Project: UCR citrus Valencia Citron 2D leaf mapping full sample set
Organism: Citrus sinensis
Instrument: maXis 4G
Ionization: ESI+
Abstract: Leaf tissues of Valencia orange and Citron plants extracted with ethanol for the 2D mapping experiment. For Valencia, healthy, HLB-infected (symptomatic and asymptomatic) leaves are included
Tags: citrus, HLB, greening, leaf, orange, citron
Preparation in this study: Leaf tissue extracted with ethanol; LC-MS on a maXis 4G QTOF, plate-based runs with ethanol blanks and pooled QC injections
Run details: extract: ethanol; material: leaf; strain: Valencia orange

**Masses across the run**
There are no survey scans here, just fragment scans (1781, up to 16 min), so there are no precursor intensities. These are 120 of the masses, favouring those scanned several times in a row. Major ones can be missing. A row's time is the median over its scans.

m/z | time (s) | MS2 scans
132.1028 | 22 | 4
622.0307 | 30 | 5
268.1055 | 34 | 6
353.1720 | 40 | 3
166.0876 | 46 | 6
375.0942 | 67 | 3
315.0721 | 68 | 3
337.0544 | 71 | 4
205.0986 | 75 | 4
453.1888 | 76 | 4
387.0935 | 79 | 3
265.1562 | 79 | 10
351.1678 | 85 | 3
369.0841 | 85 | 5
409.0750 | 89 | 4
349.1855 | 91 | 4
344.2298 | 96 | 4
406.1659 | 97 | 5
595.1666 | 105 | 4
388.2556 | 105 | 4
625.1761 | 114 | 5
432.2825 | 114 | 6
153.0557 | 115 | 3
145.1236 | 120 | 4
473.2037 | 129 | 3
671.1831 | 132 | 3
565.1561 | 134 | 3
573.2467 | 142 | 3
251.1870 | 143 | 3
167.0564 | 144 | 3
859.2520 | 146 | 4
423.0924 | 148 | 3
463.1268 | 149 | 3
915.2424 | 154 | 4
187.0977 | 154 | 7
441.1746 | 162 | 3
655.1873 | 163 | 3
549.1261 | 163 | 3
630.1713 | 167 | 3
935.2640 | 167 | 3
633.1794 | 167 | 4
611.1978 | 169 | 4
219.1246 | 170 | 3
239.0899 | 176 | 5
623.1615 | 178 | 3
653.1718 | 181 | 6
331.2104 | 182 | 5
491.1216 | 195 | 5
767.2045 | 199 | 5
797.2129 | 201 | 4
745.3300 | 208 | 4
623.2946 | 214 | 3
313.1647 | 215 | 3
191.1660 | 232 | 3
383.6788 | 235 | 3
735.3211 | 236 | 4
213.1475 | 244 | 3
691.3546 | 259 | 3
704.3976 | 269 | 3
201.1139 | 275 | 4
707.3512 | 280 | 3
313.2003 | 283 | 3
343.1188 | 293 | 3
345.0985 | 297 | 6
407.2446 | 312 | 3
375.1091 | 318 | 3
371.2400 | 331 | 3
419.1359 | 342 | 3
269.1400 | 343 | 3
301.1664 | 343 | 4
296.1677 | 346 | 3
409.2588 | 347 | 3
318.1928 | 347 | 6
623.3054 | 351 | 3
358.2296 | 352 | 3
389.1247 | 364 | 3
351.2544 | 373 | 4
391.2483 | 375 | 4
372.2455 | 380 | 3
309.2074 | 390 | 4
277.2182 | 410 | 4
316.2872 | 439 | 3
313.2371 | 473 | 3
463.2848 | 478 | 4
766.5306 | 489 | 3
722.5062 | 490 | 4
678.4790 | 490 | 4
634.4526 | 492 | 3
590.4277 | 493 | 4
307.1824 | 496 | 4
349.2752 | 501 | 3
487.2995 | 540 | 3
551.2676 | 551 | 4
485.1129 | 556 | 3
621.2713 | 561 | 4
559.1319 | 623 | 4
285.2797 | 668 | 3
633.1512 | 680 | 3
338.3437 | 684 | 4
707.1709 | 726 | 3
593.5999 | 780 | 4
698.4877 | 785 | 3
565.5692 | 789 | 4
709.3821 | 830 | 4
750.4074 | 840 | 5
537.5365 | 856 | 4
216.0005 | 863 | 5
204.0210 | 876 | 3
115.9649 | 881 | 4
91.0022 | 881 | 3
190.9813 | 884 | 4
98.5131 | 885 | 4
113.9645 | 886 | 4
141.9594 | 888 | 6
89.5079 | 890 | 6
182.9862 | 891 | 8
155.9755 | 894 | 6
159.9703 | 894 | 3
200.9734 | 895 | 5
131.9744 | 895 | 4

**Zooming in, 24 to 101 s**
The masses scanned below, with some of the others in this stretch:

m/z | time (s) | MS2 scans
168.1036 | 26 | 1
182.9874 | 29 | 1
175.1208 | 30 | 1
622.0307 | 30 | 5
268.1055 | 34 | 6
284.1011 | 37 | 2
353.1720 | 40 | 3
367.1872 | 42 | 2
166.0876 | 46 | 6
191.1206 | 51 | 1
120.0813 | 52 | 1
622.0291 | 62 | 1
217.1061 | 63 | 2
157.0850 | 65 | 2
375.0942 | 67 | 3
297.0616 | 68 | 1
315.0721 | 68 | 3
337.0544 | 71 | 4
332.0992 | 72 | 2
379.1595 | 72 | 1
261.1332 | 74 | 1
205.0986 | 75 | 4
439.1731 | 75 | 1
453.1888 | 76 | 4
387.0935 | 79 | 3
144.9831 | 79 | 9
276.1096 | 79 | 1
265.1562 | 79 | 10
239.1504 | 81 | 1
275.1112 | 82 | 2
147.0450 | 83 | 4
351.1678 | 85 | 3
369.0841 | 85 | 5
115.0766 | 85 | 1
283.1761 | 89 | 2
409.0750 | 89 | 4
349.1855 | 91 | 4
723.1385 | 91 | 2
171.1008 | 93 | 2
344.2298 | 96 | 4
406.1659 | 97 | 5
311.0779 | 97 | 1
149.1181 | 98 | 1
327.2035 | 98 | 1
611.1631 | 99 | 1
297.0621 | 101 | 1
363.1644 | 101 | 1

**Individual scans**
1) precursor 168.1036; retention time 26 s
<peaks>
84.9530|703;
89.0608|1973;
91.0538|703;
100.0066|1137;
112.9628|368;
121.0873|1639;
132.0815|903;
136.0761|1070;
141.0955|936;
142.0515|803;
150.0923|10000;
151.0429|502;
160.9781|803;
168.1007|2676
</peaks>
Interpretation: Mass differences fit H2O to 150.0923, CH4O to 136.0761. Peaks explained: 150.0923 C9H12NO+, 136.0761 C8H10NO+, 132.0815 C9H10N+, 91.0538 C7H7+. Ion C9H14NO2+, likely [M+H]+ of C9H13NO2; structure open.

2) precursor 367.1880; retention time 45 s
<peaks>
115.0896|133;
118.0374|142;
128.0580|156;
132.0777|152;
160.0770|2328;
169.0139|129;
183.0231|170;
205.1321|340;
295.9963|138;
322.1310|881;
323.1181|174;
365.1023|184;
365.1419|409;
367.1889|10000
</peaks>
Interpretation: Mass differences fit C2H7N to 322.1310, C6H10O5 to 205.1321. Ion formula C18H27N2O6+; adduct and structure open. This scan alone may not settle the call.

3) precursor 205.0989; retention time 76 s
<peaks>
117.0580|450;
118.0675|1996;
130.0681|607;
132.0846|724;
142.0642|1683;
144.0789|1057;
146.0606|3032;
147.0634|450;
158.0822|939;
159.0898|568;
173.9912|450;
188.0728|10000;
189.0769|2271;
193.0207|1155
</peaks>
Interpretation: Mass differences fit NH3 to 188.0728. Ion formula probably C11H13N2O2+. This scan alone may not settle the call.

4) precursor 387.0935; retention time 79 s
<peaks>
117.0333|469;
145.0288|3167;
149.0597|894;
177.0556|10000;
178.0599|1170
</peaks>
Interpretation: Fragments: 177.0556 C10H9O3+, 149.0597 C9H9O2+, 145.0288 C9H5O2+. Tentatively O-Feruloylgalactaric acid, COc1cc(C=CC(=O)OC(C(=O)O)C(O)C(O)C(O)C(=O)O)ccc1O (C16H18O11, [M+H]+).
Candidates for C16H18O11 [M+H]+, with the chance of each:
50% O-Feruloylgalactaric acid, COc1cc(C=CC(=O)OC(C(=O)O)C(O)C(O)C(O)C(=O)O)ccc1O
50% none of these

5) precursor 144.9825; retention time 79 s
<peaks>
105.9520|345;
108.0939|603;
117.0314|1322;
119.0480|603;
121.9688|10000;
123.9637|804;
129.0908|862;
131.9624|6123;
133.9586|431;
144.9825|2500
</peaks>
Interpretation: Reads as inorganic or metal-containing ion.

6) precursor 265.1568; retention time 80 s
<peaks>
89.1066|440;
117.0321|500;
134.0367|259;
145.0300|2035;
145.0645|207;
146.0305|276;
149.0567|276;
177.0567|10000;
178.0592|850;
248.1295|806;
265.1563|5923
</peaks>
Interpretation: Ion formula C14H21N2O3+; adduct and structure open. This scan alone may not settle the call. Much of the strong signal is not assigned to this ion.

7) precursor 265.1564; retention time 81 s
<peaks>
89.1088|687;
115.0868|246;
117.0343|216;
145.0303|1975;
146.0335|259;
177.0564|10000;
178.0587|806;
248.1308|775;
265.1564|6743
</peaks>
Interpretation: Ion formula C14H21N2O3+; adduct and structure open. This scan alone may not settle the call.

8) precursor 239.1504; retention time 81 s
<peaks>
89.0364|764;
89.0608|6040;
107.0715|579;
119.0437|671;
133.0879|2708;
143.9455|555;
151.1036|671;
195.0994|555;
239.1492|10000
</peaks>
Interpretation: Likely pentaethylene glycol, OCCOCCOCCOCCOCCO (C10H22O6, [M+H]+). Likely class: Organooxygen compounds. This scan alone may not settle the call.
Candidates for C10H22O6 [M+H]+, with the chance of each:
86% pentaethylene glycol, OCCOCCOCCOCCOCCO
14% none of these

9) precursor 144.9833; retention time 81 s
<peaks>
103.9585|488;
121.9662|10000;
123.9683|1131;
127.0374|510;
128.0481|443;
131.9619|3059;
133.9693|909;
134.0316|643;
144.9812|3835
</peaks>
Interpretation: Ion formula probably C5H2N2NaS+. This scan alone may not settle the call. Much of the strong signal is not assigned to this ion.

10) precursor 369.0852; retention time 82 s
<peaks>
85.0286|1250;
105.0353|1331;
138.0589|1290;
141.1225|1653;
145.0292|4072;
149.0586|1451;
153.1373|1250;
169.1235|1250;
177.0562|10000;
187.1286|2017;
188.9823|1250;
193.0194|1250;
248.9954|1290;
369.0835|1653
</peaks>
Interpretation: Ion formula probably C16H17O10+. This scan alone may not settle the call.

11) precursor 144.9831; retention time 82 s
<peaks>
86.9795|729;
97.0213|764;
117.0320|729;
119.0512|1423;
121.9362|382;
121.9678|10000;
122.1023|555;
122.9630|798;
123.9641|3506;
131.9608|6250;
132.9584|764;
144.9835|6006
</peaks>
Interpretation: Reads as inorganic or metal-containing ion.

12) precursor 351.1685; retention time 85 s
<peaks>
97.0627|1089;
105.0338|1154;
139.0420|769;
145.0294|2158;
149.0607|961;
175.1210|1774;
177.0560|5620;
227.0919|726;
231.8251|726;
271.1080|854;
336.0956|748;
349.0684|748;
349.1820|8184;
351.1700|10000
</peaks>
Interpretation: No confident match or formula.

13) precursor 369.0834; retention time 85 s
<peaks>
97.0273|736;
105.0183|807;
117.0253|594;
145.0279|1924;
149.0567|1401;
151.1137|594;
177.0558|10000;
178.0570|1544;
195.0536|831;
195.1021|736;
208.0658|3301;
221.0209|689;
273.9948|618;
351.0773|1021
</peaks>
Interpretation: Ion formula probably C16H17O10+. This scan alone may not settle the call.

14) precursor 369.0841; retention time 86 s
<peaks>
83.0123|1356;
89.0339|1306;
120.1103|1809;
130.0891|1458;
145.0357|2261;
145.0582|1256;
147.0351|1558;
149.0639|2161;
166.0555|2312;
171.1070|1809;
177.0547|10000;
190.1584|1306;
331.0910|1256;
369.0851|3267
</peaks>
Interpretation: Ion formula probably C16H17O10+. This scan alone may not settle the call. Much of the strong signal is not assigned to this ion.

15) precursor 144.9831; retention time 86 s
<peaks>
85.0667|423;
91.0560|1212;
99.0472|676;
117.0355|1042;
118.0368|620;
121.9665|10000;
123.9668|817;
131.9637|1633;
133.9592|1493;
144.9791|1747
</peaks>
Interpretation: Reads as inorganic or metal-containing ion.

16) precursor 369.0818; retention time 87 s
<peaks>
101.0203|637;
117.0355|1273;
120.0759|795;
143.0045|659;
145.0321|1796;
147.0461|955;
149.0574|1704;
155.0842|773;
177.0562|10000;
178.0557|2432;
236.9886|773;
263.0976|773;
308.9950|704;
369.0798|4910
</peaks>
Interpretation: Ion formula probably C16H17O10+. This scan alone may not settle the call.

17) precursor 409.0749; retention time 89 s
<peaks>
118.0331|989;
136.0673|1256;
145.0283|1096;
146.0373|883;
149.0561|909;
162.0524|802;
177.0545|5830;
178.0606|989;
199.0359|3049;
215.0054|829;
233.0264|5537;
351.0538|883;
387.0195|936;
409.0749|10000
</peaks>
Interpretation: Peaks explained: 199.0359 C10H8NaO3+, 177.0545 C10H9O3+, 149.0561 C7H10NaO2+, 145.0283 C9H5O2+. Ion C16H18NaO11+, likely [M+Na]+ of C16H18O11; structure open.
Candidates for C16H18O11 [M+Na]+, with the chance of each:
15% O-Feruloylgalactaric acid, COc1cc(C=CC(=O)OC(C(=O)O)C(O)C(O)C(O)C(=O)O)ccc1O
85% none of these

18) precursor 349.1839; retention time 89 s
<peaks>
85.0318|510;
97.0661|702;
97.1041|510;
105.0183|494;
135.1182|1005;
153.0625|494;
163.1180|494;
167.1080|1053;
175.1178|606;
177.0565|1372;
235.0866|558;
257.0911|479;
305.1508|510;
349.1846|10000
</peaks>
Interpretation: No confident match or formula.

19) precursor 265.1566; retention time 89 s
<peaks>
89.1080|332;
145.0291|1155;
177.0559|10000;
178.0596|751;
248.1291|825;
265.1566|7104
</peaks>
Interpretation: Ranked ion formulas (unconfirmed): C14H21N2O3+ 0.46. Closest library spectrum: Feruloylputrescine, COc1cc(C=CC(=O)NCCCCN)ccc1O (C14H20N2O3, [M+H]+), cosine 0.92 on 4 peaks; too weak to name it.

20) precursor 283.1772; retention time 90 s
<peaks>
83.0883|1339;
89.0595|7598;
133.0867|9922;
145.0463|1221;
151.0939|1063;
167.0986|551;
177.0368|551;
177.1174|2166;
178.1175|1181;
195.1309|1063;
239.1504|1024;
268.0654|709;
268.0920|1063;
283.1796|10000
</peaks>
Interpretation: Ranked ion formulas (unconfirmed): C13H23N4O3+ 0.39; C12H27O7+ 0.11. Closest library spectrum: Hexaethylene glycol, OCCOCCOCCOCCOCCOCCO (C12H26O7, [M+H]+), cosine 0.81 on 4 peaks; too weak to name it.

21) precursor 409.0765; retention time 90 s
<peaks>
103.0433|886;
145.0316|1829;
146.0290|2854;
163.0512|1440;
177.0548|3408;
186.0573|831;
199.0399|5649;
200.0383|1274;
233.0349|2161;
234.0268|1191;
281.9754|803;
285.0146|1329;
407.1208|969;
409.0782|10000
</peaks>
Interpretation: Ranked ion formulas (unconfirmed): C20H14FN4O3S+ 0.89.

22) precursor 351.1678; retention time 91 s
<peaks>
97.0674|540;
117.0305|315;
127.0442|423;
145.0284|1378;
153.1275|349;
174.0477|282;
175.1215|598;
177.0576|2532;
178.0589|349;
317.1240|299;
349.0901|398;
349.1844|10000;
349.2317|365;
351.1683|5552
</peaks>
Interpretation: Ion formula C16H23N4O5+; adduct and structure open. This scan alone may not settle the call.

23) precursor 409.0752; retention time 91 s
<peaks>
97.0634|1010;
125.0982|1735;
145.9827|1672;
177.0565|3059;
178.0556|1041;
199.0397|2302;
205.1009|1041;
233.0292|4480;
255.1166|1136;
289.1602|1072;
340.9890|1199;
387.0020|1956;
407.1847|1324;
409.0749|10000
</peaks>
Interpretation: Ion formula C16H18NaO11+; adduct and structure open. This scan alone may not settle the call.

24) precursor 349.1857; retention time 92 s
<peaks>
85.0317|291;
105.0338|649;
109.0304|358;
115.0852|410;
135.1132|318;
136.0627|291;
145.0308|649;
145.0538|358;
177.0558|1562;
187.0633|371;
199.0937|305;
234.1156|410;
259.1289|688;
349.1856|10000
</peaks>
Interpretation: Not annotated.

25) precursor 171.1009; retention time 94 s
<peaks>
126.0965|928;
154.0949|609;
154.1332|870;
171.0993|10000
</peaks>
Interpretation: Ion formula C9H15O3+; adduct and structure open. This scan alone may not settle the call.

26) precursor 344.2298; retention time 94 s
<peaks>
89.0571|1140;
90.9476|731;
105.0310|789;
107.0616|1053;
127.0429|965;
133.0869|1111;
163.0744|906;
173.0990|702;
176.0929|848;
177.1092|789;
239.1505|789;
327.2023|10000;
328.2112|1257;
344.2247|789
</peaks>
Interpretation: Mass differences fit NH3 to 327.2023. Likely heptaethylene glycol, OCCOCCOCCOCCOCCOCCOCCO (C14H30O8, [M+NH4]+). Likely class: Organooxygen compounds. This scan alone may not settle the call.
Candidates for C14H30O8 [M+NH4]+, with the chance of each:
88% heptaethylene glycol, OCCOCCOCCOCCOCCOCCOCCO
12% none of these

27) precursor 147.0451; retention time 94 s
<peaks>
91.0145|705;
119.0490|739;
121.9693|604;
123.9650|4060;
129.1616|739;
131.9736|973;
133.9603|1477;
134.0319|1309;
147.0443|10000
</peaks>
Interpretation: Mass differences fit CO to 119.0490. Ion formula C9H7O2+; adduct and structure open. This scan alone may not settle the call.

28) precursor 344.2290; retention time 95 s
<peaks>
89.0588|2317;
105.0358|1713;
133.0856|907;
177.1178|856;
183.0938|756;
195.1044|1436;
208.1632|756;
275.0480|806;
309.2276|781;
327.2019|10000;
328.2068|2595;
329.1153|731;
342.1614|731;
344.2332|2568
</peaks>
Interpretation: Mass differences fit NH3 to 327.2019. [M+NH4]+ of C14H30O8: heptaethylene glycol, OCCOCCOCCOCCOCCOCCOCCO. Likely class: Organooxygen compounds. This scan alone may not settle the call.
Candidates for C14H30O8 [M+NH4]+, with the chance of each:
91% heptaethylene glycol, OCCOCCOCCOCCOCCOCCOCCO
9% none of these

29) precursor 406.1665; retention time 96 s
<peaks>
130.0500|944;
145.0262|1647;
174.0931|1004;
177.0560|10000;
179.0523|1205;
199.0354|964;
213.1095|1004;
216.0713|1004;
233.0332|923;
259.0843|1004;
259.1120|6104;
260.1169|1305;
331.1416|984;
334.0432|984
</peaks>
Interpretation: Ion C24H24NO5+, likely [M+H]+ of C24H23NO5; structure open. This scan alone may not settle the call.

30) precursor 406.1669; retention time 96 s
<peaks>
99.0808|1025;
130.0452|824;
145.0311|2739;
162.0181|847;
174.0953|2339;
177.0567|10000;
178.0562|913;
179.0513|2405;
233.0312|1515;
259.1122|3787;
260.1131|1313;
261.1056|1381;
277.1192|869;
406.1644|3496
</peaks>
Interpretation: Ion C24H24NO5+, likely [M+H]+ of C24H23NO5; structure open. This scan alone may not settle the call.

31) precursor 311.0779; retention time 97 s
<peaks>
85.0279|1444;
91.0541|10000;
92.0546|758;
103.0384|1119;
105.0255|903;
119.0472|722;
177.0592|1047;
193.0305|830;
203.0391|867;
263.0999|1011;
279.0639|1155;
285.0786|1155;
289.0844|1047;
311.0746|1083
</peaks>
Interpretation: Unassigned.

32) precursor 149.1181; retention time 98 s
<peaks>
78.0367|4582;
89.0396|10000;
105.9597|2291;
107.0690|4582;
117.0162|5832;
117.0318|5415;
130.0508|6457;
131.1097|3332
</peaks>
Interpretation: Ion formula C7H17O3+; adduct and structure open. This scan alone may not settle the call.

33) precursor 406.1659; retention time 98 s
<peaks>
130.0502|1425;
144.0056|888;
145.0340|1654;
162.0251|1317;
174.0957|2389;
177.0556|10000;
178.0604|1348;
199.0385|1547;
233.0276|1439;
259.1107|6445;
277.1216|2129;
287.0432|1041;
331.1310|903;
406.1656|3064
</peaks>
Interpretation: Mass differences fit C5H7NO3 to 277.1216. Ion C24H24NO5+, likely [M+H]+ of C24H23NO5; structure open. This scan alone may not settle the call.

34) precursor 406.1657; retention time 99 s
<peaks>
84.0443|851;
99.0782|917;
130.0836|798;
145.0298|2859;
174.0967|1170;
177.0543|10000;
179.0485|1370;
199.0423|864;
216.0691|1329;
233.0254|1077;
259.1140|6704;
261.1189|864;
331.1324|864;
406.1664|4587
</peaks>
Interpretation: Ion formula probably C24H24NO5+. This scan alone may not settle the call.

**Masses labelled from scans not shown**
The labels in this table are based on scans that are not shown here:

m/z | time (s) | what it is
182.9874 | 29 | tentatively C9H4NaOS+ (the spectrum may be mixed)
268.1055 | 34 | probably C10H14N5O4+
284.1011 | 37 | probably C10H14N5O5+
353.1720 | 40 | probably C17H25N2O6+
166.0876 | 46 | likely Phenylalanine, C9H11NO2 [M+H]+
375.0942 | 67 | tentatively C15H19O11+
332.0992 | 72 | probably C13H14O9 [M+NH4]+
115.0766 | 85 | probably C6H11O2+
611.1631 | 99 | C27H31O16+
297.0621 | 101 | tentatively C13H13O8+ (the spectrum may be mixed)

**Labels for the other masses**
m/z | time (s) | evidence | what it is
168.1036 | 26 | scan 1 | probably C9H13NO2 [M+H]+
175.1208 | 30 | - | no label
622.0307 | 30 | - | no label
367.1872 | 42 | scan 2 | probably C18H27N2O6+
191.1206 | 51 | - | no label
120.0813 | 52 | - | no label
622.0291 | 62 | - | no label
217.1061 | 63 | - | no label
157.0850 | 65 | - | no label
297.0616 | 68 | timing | probably [M+H-H2O]+ of the molecule that gives 332.0992 (C13H14O9)
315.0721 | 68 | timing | probably [M+H]+ of the molecule that gives 332.0992 (C13H14O9)
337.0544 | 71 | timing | probably [M+Na]+ of the molecule that gives 332.0992 (C13H14O9)
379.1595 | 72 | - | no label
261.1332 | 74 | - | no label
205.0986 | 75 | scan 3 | tentatively C11H13N2O2+
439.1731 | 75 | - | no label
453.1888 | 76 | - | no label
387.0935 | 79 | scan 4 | tentatively O-Feruloylgalactaric acid, C16H18O11 [M+H]+
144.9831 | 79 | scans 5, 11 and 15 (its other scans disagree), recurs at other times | probably an inorganic or metal-containing ion (perhaps background, or a peak's tail)
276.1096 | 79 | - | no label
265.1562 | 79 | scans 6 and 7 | probably C14H21N2O3+ (the spectrum may be mixed)
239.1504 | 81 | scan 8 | likely pentaethylene glycol, C10H22O6 [M+H]+, usually a lab contaminant
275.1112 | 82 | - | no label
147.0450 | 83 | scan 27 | probably C9H7O2+
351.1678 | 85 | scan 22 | probably C16H23N4O5+
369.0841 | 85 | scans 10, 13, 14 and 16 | tentatively C16H17O10+
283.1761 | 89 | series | probably an ethoxylated polymer, in a series 44.026 Da apart in neutral mass
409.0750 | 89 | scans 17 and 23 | probably C16H18O11 [M+Na]+
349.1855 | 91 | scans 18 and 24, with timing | probably [M+Na]+ of the molecule that gives 344.2298 (likely heptaethylene glycol), usually a lab contaminant
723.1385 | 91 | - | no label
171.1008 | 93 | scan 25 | probably C9H15O3+
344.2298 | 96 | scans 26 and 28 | likely heptaethylene glycol, C14H30O8 [M+NH4]+, usually a lab contaminant
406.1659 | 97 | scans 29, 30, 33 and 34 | probably C24H23NO5 [M+H]+
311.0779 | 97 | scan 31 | no label
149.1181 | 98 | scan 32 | probably C7H17O3+
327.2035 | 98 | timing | probably [M+H]+ of the molecule that gives 344.2298 (likely heptaethylene glycol), usually a lab contaminant
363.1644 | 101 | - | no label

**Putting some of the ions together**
- At 72 s, 4 masses probably come from one molecule, C13H14O9: 332.0992 [M+NH4]+, 315.0721 [M+H]+, 337.0544 [M+Na]+ and 297.0616 [M+H-H2O]+.
- At 96 s, 3 masses probably come from one molecule, likely heptaethylene glycol (C14H30O8), usually a lab contaminant: 344.2298 [M+NH4]+, 327.2035 [M+H]+ and 349.1855 [M+Na]+.